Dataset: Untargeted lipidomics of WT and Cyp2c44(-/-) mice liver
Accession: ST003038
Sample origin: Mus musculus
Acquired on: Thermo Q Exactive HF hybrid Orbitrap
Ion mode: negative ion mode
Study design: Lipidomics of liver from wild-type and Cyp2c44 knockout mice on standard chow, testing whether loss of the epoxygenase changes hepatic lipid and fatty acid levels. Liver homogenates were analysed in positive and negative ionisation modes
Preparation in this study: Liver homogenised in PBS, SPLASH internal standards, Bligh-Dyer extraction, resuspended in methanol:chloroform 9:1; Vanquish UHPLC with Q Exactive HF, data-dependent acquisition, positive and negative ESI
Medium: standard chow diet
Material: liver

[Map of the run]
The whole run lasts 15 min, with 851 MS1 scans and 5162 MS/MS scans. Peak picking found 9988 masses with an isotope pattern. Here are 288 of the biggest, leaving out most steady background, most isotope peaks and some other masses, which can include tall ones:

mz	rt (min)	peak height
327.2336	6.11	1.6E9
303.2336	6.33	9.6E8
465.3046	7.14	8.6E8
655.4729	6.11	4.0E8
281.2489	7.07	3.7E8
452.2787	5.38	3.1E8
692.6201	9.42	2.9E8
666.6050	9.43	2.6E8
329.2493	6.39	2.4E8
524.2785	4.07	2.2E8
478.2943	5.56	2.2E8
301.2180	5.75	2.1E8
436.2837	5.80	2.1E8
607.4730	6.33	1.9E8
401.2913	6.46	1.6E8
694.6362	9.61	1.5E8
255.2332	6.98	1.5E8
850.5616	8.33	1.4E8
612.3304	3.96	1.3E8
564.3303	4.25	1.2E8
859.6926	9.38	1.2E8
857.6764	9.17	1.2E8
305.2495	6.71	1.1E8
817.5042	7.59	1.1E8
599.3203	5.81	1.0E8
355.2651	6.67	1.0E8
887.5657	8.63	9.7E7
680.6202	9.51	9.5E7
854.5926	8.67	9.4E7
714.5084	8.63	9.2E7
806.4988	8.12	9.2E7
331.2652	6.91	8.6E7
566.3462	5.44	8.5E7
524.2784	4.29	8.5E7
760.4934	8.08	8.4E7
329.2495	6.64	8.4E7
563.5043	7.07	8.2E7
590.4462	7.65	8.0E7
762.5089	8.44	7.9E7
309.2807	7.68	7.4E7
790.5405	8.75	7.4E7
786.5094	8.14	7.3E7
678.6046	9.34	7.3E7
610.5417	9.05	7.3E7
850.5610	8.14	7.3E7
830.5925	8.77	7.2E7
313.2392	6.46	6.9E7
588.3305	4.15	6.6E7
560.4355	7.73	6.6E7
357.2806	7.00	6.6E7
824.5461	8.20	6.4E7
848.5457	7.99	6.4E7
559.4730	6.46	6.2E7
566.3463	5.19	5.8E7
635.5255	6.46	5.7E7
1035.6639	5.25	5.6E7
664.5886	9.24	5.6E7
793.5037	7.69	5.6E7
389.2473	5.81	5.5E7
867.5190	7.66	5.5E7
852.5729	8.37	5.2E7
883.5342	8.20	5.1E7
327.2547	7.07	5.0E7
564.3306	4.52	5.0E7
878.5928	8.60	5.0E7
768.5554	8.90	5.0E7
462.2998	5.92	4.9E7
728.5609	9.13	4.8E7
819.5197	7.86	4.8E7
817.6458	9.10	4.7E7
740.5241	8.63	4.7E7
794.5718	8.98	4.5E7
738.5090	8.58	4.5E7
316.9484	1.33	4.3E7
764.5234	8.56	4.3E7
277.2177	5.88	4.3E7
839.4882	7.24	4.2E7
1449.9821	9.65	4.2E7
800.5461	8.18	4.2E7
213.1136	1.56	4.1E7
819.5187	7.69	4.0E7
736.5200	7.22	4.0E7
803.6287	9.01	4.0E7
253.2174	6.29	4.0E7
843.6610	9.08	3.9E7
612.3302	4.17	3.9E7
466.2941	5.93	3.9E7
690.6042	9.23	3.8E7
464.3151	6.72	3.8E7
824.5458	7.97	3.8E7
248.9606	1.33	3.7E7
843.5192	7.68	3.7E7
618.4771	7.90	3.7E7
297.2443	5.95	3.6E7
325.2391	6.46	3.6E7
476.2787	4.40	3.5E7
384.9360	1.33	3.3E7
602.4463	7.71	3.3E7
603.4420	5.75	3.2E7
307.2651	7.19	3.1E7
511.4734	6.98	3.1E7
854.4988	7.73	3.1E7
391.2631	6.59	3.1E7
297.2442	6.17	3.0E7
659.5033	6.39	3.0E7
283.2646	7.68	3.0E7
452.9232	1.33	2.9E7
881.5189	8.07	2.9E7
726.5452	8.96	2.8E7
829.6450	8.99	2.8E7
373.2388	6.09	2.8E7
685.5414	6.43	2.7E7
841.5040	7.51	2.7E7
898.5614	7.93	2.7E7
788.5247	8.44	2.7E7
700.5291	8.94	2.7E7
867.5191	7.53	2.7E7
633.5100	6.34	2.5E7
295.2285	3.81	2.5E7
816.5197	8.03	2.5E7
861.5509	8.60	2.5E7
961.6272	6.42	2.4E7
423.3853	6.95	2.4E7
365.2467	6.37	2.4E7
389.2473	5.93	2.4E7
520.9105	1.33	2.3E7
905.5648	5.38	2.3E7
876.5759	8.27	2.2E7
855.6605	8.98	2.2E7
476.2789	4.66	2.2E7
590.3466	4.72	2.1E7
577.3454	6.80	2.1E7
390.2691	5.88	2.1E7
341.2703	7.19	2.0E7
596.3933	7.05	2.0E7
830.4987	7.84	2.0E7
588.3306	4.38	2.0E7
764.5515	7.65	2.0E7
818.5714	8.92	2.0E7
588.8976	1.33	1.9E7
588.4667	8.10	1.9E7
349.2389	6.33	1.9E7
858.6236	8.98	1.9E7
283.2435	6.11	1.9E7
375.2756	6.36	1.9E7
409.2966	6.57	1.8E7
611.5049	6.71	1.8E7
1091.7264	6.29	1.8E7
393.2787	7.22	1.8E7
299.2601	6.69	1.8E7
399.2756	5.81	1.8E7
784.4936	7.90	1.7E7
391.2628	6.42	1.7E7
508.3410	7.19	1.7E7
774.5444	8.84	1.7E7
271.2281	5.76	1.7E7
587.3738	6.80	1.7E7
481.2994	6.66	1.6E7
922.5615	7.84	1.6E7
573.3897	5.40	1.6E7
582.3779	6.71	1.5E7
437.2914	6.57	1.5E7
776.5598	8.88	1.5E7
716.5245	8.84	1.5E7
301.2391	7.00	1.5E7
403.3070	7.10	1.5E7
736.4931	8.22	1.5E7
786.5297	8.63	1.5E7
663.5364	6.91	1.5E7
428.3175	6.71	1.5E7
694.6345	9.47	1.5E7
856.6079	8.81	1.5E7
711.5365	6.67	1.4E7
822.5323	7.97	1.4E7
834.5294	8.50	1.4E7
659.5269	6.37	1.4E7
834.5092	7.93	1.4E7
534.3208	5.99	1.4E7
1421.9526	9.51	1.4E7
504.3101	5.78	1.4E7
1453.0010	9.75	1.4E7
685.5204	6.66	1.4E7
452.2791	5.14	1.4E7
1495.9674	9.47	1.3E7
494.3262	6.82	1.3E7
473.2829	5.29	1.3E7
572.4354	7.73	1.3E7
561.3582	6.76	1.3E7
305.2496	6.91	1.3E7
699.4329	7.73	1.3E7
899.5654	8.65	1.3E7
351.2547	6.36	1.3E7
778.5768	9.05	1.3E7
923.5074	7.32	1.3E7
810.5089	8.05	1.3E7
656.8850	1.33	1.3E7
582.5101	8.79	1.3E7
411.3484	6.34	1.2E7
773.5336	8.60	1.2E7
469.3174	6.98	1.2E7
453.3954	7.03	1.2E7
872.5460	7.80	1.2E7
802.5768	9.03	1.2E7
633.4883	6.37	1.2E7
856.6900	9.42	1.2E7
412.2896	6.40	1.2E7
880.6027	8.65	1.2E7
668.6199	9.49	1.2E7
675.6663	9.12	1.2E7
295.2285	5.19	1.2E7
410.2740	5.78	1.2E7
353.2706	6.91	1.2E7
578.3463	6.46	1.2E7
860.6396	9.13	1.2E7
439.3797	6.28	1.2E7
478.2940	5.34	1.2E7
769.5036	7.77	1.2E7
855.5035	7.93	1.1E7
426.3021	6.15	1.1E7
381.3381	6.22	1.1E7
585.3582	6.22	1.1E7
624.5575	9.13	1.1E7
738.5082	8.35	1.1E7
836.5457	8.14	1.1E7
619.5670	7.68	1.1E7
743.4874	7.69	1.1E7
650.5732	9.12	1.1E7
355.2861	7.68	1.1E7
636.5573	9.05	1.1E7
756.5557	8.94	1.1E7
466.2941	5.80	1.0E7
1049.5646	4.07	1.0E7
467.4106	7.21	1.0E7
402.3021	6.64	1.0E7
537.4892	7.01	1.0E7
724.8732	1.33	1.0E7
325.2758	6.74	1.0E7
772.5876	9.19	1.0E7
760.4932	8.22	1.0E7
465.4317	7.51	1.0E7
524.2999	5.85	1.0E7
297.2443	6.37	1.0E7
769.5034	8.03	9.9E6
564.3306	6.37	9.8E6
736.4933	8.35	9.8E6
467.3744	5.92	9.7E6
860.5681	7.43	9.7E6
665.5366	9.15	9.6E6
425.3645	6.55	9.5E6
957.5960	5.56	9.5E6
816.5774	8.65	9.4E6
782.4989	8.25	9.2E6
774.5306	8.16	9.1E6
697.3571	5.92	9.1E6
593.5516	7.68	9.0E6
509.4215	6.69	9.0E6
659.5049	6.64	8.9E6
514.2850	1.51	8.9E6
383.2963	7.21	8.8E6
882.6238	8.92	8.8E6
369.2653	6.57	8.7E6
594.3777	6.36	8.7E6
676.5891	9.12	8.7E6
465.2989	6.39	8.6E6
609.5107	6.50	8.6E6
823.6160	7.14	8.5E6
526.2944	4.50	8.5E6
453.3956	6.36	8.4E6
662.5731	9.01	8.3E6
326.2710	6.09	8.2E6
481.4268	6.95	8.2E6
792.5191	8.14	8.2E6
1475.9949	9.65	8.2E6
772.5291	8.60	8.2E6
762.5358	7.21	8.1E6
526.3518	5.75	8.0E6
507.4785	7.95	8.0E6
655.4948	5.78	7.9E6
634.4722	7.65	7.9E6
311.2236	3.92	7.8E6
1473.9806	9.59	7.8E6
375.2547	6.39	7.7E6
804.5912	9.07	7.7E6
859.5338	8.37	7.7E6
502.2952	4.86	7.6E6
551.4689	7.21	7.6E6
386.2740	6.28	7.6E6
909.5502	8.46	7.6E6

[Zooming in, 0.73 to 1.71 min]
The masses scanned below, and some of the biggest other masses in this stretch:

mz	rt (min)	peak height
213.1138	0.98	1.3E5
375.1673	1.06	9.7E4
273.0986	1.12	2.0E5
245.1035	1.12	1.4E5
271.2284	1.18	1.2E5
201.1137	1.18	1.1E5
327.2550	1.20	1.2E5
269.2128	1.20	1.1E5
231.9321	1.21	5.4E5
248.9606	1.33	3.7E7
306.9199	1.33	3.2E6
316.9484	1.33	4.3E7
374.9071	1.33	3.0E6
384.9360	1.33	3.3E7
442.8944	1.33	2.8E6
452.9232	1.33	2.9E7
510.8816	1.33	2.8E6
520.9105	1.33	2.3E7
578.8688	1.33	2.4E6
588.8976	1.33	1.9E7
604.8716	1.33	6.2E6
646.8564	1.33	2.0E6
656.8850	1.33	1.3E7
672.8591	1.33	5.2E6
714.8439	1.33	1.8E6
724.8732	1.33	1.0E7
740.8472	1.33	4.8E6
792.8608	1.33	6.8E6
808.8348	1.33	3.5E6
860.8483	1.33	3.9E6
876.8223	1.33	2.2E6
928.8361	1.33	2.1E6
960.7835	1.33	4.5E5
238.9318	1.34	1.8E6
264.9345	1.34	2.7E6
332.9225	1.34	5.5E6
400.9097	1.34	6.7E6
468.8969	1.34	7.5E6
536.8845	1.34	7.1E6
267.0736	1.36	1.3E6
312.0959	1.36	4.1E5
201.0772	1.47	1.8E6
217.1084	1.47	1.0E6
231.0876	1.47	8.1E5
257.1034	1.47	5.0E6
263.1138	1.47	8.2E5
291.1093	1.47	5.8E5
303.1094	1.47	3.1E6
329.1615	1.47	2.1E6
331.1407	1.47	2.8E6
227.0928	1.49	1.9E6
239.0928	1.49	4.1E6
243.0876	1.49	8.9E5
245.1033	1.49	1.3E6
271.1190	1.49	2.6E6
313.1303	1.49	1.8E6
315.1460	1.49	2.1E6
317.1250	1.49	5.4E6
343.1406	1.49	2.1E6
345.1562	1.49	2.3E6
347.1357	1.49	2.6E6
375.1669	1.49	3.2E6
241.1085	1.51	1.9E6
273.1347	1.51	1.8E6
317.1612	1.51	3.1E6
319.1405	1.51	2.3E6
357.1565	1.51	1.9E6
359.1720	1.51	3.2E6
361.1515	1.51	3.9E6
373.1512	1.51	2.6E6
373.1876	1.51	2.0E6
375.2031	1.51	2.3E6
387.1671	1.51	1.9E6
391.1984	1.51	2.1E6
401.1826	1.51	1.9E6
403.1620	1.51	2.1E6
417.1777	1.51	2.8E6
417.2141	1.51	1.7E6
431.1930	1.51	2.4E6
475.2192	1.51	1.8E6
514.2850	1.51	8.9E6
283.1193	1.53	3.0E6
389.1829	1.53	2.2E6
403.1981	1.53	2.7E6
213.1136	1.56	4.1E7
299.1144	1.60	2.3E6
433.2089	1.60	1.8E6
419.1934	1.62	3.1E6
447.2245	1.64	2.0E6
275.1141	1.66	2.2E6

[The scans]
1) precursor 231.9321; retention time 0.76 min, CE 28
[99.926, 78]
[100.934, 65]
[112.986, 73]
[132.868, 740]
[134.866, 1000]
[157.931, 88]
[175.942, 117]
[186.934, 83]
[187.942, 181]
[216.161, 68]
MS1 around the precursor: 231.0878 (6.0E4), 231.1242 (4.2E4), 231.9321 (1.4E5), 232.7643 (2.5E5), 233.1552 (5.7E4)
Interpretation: Likely inorganic or metal-containing ion.

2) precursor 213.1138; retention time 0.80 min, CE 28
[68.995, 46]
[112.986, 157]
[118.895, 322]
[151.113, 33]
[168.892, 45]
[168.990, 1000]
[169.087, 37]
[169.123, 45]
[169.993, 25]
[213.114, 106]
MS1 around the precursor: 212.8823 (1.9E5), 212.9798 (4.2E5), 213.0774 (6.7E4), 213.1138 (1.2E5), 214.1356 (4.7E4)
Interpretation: Best ion formula, uncertain: C11H17O4-. This ion alone may not settle the call. Much of the strong signal is not assigned to this ion. The spectrum may be mixed.

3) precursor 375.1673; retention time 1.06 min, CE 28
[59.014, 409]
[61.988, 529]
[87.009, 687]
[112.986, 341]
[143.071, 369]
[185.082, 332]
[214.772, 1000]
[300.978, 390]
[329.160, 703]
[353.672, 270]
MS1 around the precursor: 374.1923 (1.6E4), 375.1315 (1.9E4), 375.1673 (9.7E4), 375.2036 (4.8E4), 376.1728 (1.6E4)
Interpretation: Best ion formula, uncertain: C17H27O9-. A better scan would help confirm this. The spectrum may be mixed.

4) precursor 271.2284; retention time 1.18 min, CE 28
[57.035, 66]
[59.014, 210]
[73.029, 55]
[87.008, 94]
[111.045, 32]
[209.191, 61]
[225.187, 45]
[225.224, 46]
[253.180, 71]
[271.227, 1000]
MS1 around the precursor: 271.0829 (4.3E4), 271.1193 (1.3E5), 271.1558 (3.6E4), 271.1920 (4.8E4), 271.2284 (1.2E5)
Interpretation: Composition C16H31O3-; not identified further.
Annotated peaks: 57.035 = C3H5O-; 59.014 = C2H3O2-; 73.029 = C3H5O2- loss of C13H26O; 87.008 = C3H3O3- loss of C13H28; 111.045 = C6H7O2-; 209.191 = C14H25O- loss of C2H6O2; 225.187 = C14H25O2- loss of C2H6O; 271.227 = C16H31O3- precursor

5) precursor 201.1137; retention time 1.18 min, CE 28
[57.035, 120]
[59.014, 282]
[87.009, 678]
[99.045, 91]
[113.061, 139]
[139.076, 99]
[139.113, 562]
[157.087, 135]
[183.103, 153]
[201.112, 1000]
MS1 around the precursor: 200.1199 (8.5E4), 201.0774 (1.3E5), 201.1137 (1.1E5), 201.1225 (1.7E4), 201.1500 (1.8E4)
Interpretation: Composition C10H17O4-; not identified further.
Annotated peaks: 57.035 = C3H5O- loss of C7H12O3; 59.014 = C2H3O2- loss of C8H14O2; 87.009 = C3H3O3- loss of C7H14O; 99.045 = C5H7O2- loss of C5H10O2; 113.061 = C6H9O2- loss of C4H8O2; 139.076 = C8H11O2- loss of C2H6O2; 139.113 = C9H15O- loss of CH2O3; 157.087 = C8H13O3- loss of C2H4O; 183.103 = C10H15O3- loss of H2O; 201.112 = C10H17O4- precursor

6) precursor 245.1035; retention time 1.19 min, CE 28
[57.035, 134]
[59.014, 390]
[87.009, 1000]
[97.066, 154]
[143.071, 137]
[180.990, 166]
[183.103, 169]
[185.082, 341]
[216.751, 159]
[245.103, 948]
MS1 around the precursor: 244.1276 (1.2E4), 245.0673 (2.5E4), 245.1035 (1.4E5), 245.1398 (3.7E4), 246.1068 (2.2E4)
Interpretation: Composition C11H17O6-; not identified further.
Annotated peaks: 57.035 = C3H5O- loss of C8H12O5; 59.014 = C2H3O2- loss of C9H14O4; 87.009 = C3H3O3- loss of C8H14O3; 97.066 = C6H9O- loss of C5H8O5; 143.071 = C7H11O3- loss of C4H6O3; 183.103 = C10H15O3- loss of CH2O3; 185.082 = C9H13O4- loss of C2H4O2; 245.103 = C11H17O6- precursor

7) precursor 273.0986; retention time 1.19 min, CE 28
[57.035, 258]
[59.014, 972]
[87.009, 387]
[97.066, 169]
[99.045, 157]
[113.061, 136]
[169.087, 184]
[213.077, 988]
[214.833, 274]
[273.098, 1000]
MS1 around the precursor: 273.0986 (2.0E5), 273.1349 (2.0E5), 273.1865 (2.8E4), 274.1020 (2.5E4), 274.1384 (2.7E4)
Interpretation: Composition C12H17O7-; not identified further.
Annotated peaks: 57.035 = C3H5O-; 59.014 = C2H3O2-; 87.009 = C3H3O3- loss of C9H14O4; 97.066 = C6H9O- loss of C6H8O6; 99.045 = C5H7O2- loss of C7H10O5; 113.061 = C6H9O2- loss of C6H8O5; 169.087 = C9H13O3- loss of C3H4O4; 213.077 = C10H13O5- loss of C2H4O2; 273.098 = C12H17O7- precursor

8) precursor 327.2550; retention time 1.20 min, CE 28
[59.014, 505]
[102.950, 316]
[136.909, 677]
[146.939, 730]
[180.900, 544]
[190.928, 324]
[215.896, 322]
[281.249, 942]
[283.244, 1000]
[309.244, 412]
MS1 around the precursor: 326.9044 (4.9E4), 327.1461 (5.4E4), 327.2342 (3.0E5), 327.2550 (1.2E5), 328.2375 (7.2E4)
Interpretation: Composition C19H35O4-; not identified further. The spectrum may be mixed.

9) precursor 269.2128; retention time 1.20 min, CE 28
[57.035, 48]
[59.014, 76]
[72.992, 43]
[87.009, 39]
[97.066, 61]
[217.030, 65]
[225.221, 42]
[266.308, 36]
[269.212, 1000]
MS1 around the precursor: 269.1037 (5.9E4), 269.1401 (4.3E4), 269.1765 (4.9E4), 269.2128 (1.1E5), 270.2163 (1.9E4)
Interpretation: Best ion formula, uncertain: C16H29O3-. The spectrum may be mixed.
Annotated peaks: 57.035 = C3H5O-; 59.014 = C2H3O2-; 87.009 = C3H3O3- loss of C13H26; 97.066 = C6H9O- loss of C10H20O2; 269.212 = C16H29O3- precursor

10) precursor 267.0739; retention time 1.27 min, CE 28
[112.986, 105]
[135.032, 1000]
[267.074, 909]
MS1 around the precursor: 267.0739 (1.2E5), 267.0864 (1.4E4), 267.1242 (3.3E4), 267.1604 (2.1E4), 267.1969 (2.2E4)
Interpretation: Best ion formula, uncertain: C10H11N4O5-.
Annotated peaks: 135.032 = C5H3N4O- loss of C5H8O4; 267.074 = C10H11N4O5- precursor

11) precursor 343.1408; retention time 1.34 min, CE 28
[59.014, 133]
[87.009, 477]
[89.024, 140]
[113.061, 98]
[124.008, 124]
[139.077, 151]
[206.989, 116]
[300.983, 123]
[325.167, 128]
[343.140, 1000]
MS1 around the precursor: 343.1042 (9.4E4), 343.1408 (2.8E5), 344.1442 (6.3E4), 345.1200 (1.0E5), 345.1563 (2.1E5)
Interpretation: Composition C16H23O8-; not identified further.
Annotated peaks: 59.014 = C2H3O2-; 87.009 = C3H3O3-; 89.024 = C3H5O3-; 113.061 = C6H9O2-; 139.077 = C8H11O2-; 343.140 = C16H23O8- precursor

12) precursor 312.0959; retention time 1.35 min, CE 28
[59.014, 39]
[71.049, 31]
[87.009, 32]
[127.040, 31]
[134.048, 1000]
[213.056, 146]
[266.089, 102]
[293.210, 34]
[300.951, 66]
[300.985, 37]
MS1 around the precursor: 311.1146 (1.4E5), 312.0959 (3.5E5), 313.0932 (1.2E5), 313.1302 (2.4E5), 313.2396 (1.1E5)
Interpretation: Composition C11H14N5O6-; not identified further.
Annotated peaks: 134.048 = C5H4N5- loss of C6H10O6; 266.089 = C10H12N5O4- loss of CH2O2

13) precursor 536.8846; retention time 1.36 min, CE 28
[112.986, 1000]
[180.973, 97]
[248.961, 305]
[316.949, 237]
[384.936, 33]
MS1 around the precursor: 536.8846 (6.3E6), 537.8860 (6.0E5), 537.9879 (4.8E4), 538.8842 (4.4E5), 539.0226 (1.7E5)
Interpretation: Likely inorganic or metal-containing ion.

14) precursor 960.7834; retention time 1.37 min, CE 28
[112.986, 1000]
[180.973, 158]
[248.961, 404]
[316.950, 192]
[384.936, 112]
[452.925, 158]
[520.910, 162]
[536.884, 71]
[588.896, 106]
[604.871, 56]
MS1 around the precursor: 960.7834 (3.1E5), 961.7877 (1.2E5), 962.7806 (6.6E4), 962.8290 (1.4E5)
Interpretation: Probably not a sample metabolite as such: salt cluster ion, C14H10O24F6Na9K2-.

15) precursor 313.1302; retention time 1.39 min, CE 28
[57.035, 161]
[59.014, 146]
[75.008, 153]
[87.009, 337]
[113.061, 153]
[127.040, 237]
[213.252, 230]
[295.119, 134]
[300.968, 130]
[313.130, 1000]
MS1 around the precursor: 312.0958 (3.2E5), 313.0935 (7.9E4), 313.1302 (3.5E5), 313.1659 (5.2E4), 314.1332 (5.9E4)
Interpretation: Composition C15H21O7-; not identified further. This ion alone may not settle the call.
Annotated peaks: 57.035 = C3H5O-; 59.014 = C2H3O2-; 75.008 = C2H3O3-; 87.009 = C3H3O3-; 113.061 = C6H9O2-; 127.040 = C6H7O3- loss of C9H14O4; 295.119 = C15H19O6- loss of H2O; 313.130 = C15H21O7- precursor

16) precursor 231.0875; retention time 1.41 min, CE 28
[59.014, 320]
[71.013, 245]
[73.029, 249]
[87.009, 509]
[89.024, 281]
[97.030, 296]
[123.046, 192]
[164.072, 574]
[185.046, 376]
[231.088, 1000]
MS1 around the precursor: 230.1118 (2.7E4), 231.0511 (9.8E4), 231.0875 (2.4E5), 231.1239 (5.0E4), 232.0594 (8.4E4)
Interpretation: Composition C10H15O6-; not identified further.
Annotated peaks: 59.014 = C2H3O2- loss of C8H12O4; 71.013 = C3H3O2- loss of C7H12O4; 73.029 = C3H5O2- loss of C7H10O4; 87.009 = C3H3O3- loss of C7H12O3; 89.024 = C3H5O3- loss of C7H10O3; 97.030 = C5H5O2- loss of C5H10O4; 123.046 = C7H7O2- loss of C3H8O4; 185.046 = C8H9O5- loss of C2H6O; 231.088 = C10H15O6- precursor

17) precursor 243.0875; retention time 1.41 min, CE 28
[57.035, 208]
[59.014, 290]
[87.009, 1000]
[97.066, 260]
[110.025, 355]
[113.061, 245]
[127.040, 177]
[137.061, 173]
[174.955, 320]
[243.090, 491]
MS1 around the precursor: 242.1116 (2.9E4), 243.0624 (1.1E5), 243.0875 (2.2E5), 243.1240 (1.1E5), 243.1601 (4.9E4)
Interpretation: Likely formula C11H16O6 ([M-H]-, ion C11H15O6-).
Annotated peaks: 57.035 = C3H5O- loss of C8H10O5; 59.014 = C2H3O2- loss of C9H12O4; 87.009 = C3H3O3- loss of C8H12O3; 97.066 = C6H9O- loss of C5H6O5; 113.061 = C6H9O2- loss of C5H6O4; 127.040 = C6H7O3- loss of C5H8O3; 137.061 = C8H9O2- loss of C3H6O4; 243.090 = C11H15O6- precursor

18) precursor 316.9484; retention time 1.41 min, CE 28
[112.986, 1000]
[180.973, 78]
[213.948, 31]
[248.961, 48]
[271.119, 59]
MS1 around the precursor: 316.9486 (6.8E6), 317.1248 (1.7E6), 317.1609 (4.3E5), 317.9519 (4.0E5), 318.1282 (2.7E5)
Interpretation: Probably not a sample metabolite as such: salt cluster ion, C5HO6F6Na2-.

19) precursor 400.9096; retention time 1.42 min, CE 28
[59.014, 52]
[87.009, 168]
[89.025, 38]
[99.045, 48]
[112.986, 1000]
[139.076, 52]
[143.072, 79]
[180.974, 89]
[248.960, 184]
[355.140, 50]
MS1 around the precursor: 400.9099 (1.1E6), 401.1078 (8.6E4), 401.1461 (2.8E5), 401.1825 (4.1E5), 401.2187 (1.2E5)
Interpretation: Probably not a sample metabolite as such: salt cluster ion, C6H2O8F6Na2K-.

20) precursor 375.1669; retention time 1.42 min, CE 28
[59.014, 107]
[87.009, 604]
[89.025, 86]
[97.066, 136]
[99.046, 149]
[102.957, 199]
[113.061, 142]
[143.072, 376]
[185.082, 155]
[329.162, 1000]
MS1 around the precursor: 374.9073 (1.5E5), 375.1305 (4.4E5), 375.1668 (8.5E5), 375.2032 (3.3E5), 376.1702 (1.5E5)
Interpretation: Best ion formula, uncertain: C17H27O9-. The spectrum may be mixed.
Annotated peaks: 59.014 = C2H3O2-; 87.009 = C3H3O3-; 89.025 = C3H5O3-; 97.066 = C6H9O-; 99.046 = C5H7O2-; 113.061 = C6H9O2-; 143.072 = C7H11O3-; 185.082 = C9H13O4- loss of C8H14O5; 329.162 = C16H25O7- loss of CH2O2

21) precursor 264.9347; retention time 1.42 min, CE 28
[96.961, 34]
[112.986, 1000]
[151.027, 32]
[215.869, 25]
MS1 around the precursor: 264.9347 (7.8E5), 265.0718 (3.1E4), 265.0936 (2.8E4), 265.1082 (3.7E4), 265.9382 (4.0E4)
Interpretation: Probably not a sample metabolite as such: salt cluster ion, C4H4O8Na2K-. A better scan would help confirm this.

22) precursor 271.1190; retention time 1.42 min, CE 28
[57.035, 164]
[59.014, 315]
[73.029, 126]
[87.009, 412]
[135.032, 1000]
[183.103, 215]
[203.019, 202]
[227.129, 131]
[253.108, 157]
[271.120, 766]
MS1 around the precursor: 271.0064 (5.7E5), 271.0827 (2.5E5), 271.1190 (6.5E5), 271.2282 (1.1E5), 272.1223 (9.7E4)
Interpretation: Composition C13H19O6-; not identified further. The spectrum may be mixed.
Annotated peaks: 57.035 = C3H5O-; 59.014 = C2H3O2-; 73.029 = C3H5O2- loss of C10H14O4; 87.009 = C3H3O3- loss of C10H16O3; 183.103 = C10H15O3- loss of C3H4O3; 227.129 = C12H19O4- loss of CO2; 253.108 = C13H17O5- loss of H2O; 271.120 = C13H19O6- precursor

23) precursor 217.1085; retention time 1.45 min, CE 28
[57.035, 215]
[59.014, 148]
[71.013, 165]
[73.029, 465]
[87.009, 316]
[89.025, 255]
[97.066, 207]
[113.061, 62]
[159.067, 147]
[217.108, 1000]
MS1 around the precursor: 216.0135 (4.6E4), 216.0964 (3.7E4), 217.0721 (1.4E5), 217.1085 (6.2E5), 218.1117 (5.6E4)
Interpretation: Composition C10H17O5-; not identified further.
Annotated peaks: 57.035 = C3H5O- loss of C7H12O4; 59.014 = C2H3O2- loss of C8H14O3; 71.013 = C3H3O2- loss of C7H14O3; 73.029 = C3H5O2- loss of C7H12O3; 87.009 = C3H3O3- loss of C7H14O2; 89.025 = C3H5O3- loss of C7H12O2; 97.066 = C6H9O- loss of C4H8O4; 113.061 = C6H9O2- loss of C4H8O3; 159.067 = C7H11O4- loss of C3H6O; 217.108 = C10H17O5- precursor

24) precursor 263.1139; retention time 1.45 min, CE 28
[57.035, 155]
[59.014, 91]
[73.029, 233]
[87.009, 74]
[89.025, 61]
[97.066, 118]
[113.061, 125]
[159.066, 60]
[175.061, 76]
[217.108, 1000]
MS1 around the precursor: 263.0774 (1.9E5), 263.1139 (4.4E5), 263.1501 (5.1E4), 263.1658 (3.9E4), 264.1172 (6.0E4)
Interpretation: Composition C11H19O7-; not identified further.
Annotated peaks: 57.035 = C3H5O-; 59.014 = C2H3O2-; 73.029 = C3H5O2- loss of C8H14O5; 87.009 = C3H3O3- loss of C8H16O4; 89.025 = C3H5O3- loss of C8H14O4; 97.066 = C6H9O- loss of C5H10O6; 113.061 = C6H9O2- loss of C5H10O5; 159.066 = C7H11O4- loss of C4H8O3; 175.061 = C7H11O5- loss of C4H8O2; 217.108 = C10H17O5- loss of CH2O2

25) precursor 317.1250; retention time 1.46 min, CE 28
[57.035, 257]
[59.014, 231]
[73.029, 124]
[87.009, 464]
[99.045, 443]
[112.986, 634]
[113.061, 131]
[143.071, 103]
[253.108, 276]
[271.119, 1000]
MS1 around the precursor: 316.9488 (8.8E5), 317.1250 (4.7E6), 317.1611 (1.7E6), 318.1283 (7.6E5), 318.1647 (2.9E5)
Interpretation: Composition C14H21O8-; not identified further.
Annotated peaks: 57.035 = C3H5O-; 59.014 = C2H3O2-; 73.029 = C3H5O2-; 87.009 = C3H3O3-; 99.045 = C5H7O2-; 113.061 = C6H9O2-; 143.071 = C7H11O3- loss of C7H10O5; 253.108 = C13H17O5- loss of CH2O2 + H2O; 271.119 = C13H19O6- loss of CH2O2

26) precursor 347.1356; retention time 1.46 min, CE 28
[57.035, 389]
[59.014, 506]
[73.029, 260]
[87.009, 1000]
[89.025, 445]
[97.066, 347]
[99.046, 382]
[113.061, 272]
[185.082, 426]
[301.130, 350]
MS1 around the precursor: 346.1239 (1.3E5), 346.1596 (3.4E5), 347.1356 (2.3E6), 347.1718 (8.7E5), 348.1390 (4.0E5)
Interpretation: Composition C15H23O9-; not identified further.
Annotated peaks: 57.035 = C3H5O-; 59.014 = C2H3O2-; 73.029 = C3H5O2-; 87.009 = C3H3O3-; 89.025 = C3H5O3-; 97.066 = C6H9O-; 99.046 = C5H7O2-; 113.061 = C6H9O2-; 185.082 = C9H13O4- loss of C6H10O5; 301.130 = C14H21O7- loss of CH2O2

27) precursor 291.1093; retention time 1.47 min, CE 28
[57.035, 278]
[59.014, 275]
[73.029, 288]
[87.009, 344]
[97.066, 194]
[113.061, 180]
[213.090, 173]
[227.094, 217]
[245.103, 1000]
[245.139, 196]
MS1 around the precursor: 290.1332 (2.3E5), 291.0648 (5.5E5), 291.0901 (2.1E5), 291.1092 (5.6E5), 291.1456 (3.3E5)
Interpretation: Composition C12H19O8-; not identified further.
Annotated peaks: 57.035 = C3H5O-; 59.014 = C2H3O2-; 73.029 = C3H5O2-; 87.009 = C3H3O3-; 97.066 = C6H9O- loss of C6H10O7; 113.061 = C6H9O2- loss of C6H10O6; 227.094 = C11H15O5- loss of CH2O2 + H2O; 245.103 = C11H17O6- loss of CH2O2

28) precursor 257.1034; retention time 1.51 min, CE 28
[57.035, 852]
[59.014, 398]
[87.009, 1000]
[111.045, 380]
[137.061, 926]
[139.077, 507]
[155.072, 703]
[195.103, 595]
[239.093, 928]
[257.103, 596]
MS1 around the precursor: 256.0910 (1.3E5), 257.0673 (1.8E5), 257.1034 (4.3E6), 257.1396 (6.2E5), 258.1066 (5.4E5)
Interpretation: Appears at about the same time as scan 25, and together they fit one molecule, C12H18O6, as [M+CH3COO]- there and [M-H]- here. That would make the ion C12H17O6-.
Annotated peaks: 57.035 = C3H5O-; 59.014 = C2H3O2- loss of C10H14O4; 87.009 = C3H3O3- loss of C9H14O3; 111.045 = C6H7O2- loss of C6H10O4; 137.061 = C8H9O2- loss of C4H8O4; 139.077 = C8H11O2- loss of C4H6O4; 155.072 = C8H11O3- loss of C4H6O3; 195.103 = C11H15O3- loss of CH2O3; 239.093 = C12H15O5- loss of H2O; 257.103 = C12H17O6- precursor

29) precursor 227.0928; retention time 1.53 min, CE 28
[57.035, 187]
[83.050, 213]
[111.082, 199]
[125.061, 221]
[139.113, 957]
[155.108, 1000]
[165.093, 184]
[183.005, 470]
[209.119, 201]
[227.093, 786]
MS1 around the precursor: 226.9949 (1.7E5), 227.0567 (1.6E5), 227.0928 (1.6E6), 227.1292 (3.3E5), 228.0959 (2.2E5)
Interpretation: Likely formula C11H16O5 ([M-H]-, ion C11H15O5-).
Annotated peaks: 57.035 = C3H5O- loss of C8H10O4; 83.050 = C5H7O- loss of C6H8O4; 111.082 = C7H11O- loss of C4H4O4; 125.061 = C7H9O2- loss of C4H6O3; 139.113 = C9H15O- loss of C2O4; 155.108 = C9H15O2- loss of C2O3; 165.093 = C10H13O2- loss of CH2O3; 227.093 = C11H15O5- precursor

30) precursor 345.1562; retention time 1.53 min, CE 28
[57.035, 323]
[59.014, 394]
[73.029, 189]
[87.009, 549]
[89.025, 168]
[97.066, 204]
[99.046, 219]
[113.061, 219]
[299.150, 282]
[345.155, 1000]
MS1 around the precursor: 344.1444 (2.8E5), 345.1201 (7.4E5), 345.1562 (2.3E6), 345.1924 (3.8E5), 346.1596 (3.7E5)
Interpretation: Composition C16H25O8-; not identified further.
Annotated peaks: 57.035 = C3H5O-; 59.014 = C2H3O2-; 73.029 = C3H5O2-; 87.009 = C3H3O3-; 89.025 = C3H5O3-; 97.066 = C6H9O-; 99.046 = C5H7O2-; 113.061 = C6H9O2-; 299.150 = C15H23O6- loss of CH2O2; 345.155 = C16H25O8- precursor

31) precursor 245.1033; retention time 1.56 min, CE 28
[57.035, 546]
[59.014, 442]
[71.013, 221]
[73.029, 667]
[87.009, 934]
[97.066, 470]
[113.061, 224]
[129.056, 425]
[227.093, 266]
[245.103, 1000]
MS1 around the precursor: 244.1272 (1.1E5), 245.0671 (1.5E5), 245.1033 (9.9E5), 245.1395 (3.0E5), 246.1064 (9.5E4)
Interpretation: Composition C11H17O6-; not identified further.
Annotated peaks: 57.035 = C3H5O- loss of C8H12O5; 59.014 = C2H3O2- loss of C9H14O4; 71.013 = C3H3O2- loss of C8H14O4; 73.029 = C3H5O2- loss of C8H12O4; 87.009 = C3H3O3- loss of C8H14O3; 97.066 = C6H9O- loss of C5H8O5; 113.061 = C6H9O2- loss of C5H8O4; 129.056 = C6H9O3- loss of C5H8O3; 227.093 = C11H15O5- loss of H2O; 245.103 = C11H17O6- precursor

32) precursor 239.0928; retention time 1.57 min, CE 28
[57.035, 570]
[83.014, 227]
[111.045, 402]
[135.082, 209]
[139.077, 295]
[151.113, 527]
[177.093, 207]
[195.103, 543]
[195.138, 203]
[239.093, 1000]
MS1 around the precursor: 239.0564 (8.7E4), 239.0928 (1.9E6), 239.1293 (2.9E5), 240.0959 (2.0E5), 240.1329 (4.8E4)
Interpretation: Composition C12H15O5-; not identified further.
Annotated peaks: 57.035 = C3H5O- loss of C9H10O4; 83.014 = C4H3O2- loss of C8H12O3; 111.045 = C6H7O2- loss of C6H8O3; 135.082 = C9H11O- loss of C3H4O4; 139.077 = C8H11O2- loss of C4H4O3; 151.113 = C10H15O- loss of C2O4; 177.093 = C11H13O2- loss of CH2O3; 195.103 = C11H15O3- loss of CO2; 239.093 = C12H15O5- precursor

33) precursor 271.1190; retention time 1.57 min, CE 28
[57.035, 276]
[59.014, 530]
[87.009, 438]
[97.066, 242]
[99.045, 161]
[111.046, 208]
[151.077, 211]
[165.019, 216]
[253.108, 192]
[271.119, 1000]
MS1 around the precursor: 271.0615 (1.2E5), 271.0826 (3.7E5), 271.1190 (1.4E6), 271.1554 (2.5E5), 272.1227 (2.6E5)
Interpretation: Composition C13H19O6-; not identified further.
Annotated peaks: 57.035 = C3H5O-; 59.014 = C2H3O2-; 87.009 = C3H3O3- loss of C10H16O3; 97.066 = C6H9O- loss of C7H10O5; 99.045 = C5H7O2- loss of C8H12O4; 111.046 = C6H7O2- loss of C7H12O4; 151.077 = C9H11O2- loss of C4H8O4; 253.108 = C13H17O5- loss of H2O; 271.119 = C13H19O6- precursor

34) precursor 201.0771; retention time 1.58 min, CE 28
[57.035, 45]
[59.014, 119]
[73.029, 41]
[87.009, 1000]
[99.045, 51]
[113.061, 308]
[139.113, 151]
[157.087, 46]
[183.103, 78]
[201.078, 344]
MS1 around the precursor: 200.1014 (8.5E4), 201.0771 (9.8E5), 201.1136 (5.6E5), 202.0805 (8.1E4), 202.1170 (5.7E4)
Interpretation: Best ion formula, uncertain: C9H13O5-.
Annotated peaks: 57.035 = C3H5O- loss of C6H8O4; 59.014 = C2H3O2- loss of C7H10O3; 73.029 = C3H5O2- loss of C6H8O3; 87.009 = C3H3O3- loss of C6H10O2; 99.045 = C5H7O2- loss of C4H6O3; 113.061 = C6H9O2- loss of C3H4O3; 157.087 = C8H13O3- loss of CO2; 201.078 = C9H13O5- precursor

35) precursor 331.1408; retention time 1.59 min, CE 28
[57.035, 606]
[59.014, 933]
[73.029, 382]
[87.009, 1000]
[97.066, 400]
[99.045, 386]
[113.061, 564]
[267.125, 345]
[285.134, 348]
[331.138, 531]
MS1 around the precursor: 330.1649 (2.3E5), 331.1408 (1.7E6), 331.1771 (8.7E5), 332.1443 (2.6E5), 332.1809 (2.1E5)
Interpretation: Best ion formula, uncertain: C15H23O8-.
Annotated peaks: 57.035 = C3H5O-; 59.014 = C2H3O2-; 73.029 = C3H5O2-; 87.009 = C3H3O3-; 97.066 = C6H9O-; 99.045 = C5H7O2-; 113.061 = C6H9O2-; 267.125 = C14H19O5- loss of CH2O2 + H2O; 285.134 = C14H21O6- loss of CH2O2; 331.138 = C15H23O8- precursor

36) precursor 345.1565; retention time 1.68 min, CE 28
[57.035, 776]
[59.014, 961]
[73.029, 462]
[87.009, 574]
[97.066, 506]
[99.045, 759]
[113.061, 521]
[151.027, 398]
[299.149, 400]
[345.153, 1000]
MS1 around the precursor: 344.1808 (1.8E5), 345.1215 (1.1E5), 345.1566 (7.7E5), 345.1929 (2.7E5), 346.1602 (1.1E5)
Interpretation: Candidate ion formulas, none certain: C16H25O8-, score 0.90; C17H21N4O4-, score 0.09. Under C16H25O8-: peaks explained: 299.149 C15H23O6-, 113.061 C6H9O2-, 99.045 C5H7O2-, 97.066 C6H9O-, 87.009 C3H3O3-, 73.029 C3H5O2-, 59.014 C2H3O2-, 57.035 C3H5O-.

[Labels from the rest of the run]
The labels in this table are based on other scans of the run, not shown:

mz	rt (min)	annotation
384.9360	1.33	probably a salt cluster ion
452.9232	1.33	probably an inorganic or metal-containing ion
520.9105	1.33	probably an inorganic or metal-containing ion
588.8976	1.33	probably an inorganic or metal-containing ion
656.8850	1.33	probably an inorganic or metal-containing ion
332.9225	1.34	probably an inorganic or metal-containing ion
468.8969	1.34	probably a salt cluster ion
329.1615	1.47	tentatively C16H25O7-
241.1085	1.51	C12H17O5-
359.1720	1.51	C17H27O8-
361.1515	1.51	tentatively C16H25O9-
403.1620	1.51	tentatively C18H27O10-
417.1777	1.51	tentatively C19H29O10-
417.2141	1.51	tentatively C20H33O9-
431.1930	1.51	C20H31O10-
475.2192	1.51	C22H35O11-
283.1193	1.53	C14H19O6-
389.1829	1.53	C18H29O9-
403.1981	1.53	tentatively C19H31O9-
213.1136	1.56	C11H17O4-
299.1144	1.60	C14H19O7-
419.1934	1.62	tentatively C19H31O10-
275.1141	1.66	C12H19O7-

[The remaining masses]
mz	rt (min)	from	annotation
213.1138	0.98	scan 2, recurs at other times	tentatively C11H17O4- (the spectrum may be mixed) (perhaps background, or a peak's tail)
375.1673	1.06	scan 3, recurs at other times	tentatively C17H27O9- (the spectrum may be mixed) (perhaps background, or a peak's tail)
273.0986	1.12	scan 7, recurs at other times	C12H17O7- (perhaps background, or a peak's tail)
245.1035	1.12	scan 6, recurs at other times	C11H17O6- (perhaps background, or a peak's tail)
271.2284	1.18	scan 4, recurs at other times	C16H31O3- (perhaps background, or a peak's tail)
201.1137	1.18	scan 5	C10H17O4-
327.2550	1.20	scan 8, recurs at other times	probably C19H35O4- (the spectrum may be mixed) (perhaps background, or a peak's tail)
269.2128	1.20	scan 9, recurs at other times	tentatively C16H29O3- (the spectrum may be mixed) (perhaps background, or a peak's tail)
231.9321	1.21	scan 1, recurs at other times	probably an inorganic or metal-containing ion (perhaps background, or a peak's tail)
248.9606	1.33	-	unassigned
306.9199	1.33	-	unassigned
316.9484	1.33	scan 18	probably a salt cluster ion
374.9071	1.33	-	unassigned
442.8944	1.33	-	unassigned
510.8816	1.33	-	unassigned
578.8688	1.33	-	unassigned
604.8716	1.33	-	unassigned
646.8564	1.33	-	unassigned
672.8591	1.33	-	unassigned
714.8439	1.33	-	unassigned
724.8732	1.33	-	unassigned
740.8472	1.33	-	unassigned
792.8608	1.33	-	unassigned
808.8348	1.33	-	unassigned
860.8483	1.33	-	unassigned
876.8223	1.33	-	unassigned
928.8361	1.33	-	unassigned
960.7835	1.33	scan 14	probably a salt cluster ion
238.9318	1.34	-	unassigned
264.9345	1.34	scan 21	probably a salt cluster ion
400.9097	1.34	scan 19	probably a salt cluster ion
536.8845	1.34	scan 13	probably an inorganic or metal-containing ion
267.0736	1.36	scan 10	tentatively C10H11N4O5-
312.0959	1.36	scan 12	C11H14N5O6-
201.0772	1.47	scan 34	tentatively C9H13O5-
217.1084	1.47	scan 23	C10H17O5-
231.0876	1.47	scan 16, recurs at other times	C10H15O6- (perhaps background, or a peak's tail)
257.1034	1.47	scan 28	C12H17O6-, which with 303.1094 and 239.0928 fits [M-H]- of C12H18O6
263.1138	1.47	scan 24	C11H19O7-
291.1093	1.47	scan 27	C12H19O8-
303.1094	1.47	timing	probably [M+HCOO]- of the molecule that gives 257.1034 (C12H18O6)
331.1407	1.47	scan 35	tentatively C15H23O8-
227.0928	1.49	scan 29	probably C11H16O5 [M-H]-
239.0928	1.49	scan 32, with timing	probably [M-H-H2O]- of the molecule that gives 257.1034 (C12H18O6)
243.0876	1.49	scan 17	probably C11H16O6 [M-H]-
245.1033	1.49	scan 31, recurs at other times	C11H17O6- (perhaps background, or a peak's tail)
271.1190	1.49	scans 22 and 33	C13H19O6- (the spectrum may be mixed)
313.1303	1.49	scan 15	probably C15H21O7-
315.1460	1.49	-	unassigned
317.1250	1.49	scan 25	C14H21O8-
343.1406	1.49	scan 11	C16H23O8-
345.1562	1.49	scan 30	C16H25O8-
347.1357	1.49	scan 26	C15H23O9-
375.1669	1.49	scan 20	tentatively C17H27O9- (the spectrum may be mixed)
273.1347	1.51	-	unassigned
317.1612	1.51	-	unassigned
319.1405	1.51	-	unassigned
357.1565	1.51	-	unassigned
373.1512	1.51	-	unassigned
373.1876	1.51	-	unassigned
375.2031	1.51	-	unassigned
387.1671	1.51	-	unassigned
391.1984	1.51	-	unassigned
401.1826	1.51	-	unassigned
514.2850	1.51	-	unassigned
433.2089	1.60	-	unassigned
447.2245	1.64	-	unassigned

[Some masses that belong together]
- At 1.47 min, 3 masses probably come from one molecule, C12H18O6: 257.1034 [M-H]-, 303.1094 [M+HCOO]- and 239.0928 [M-H-H2O]-.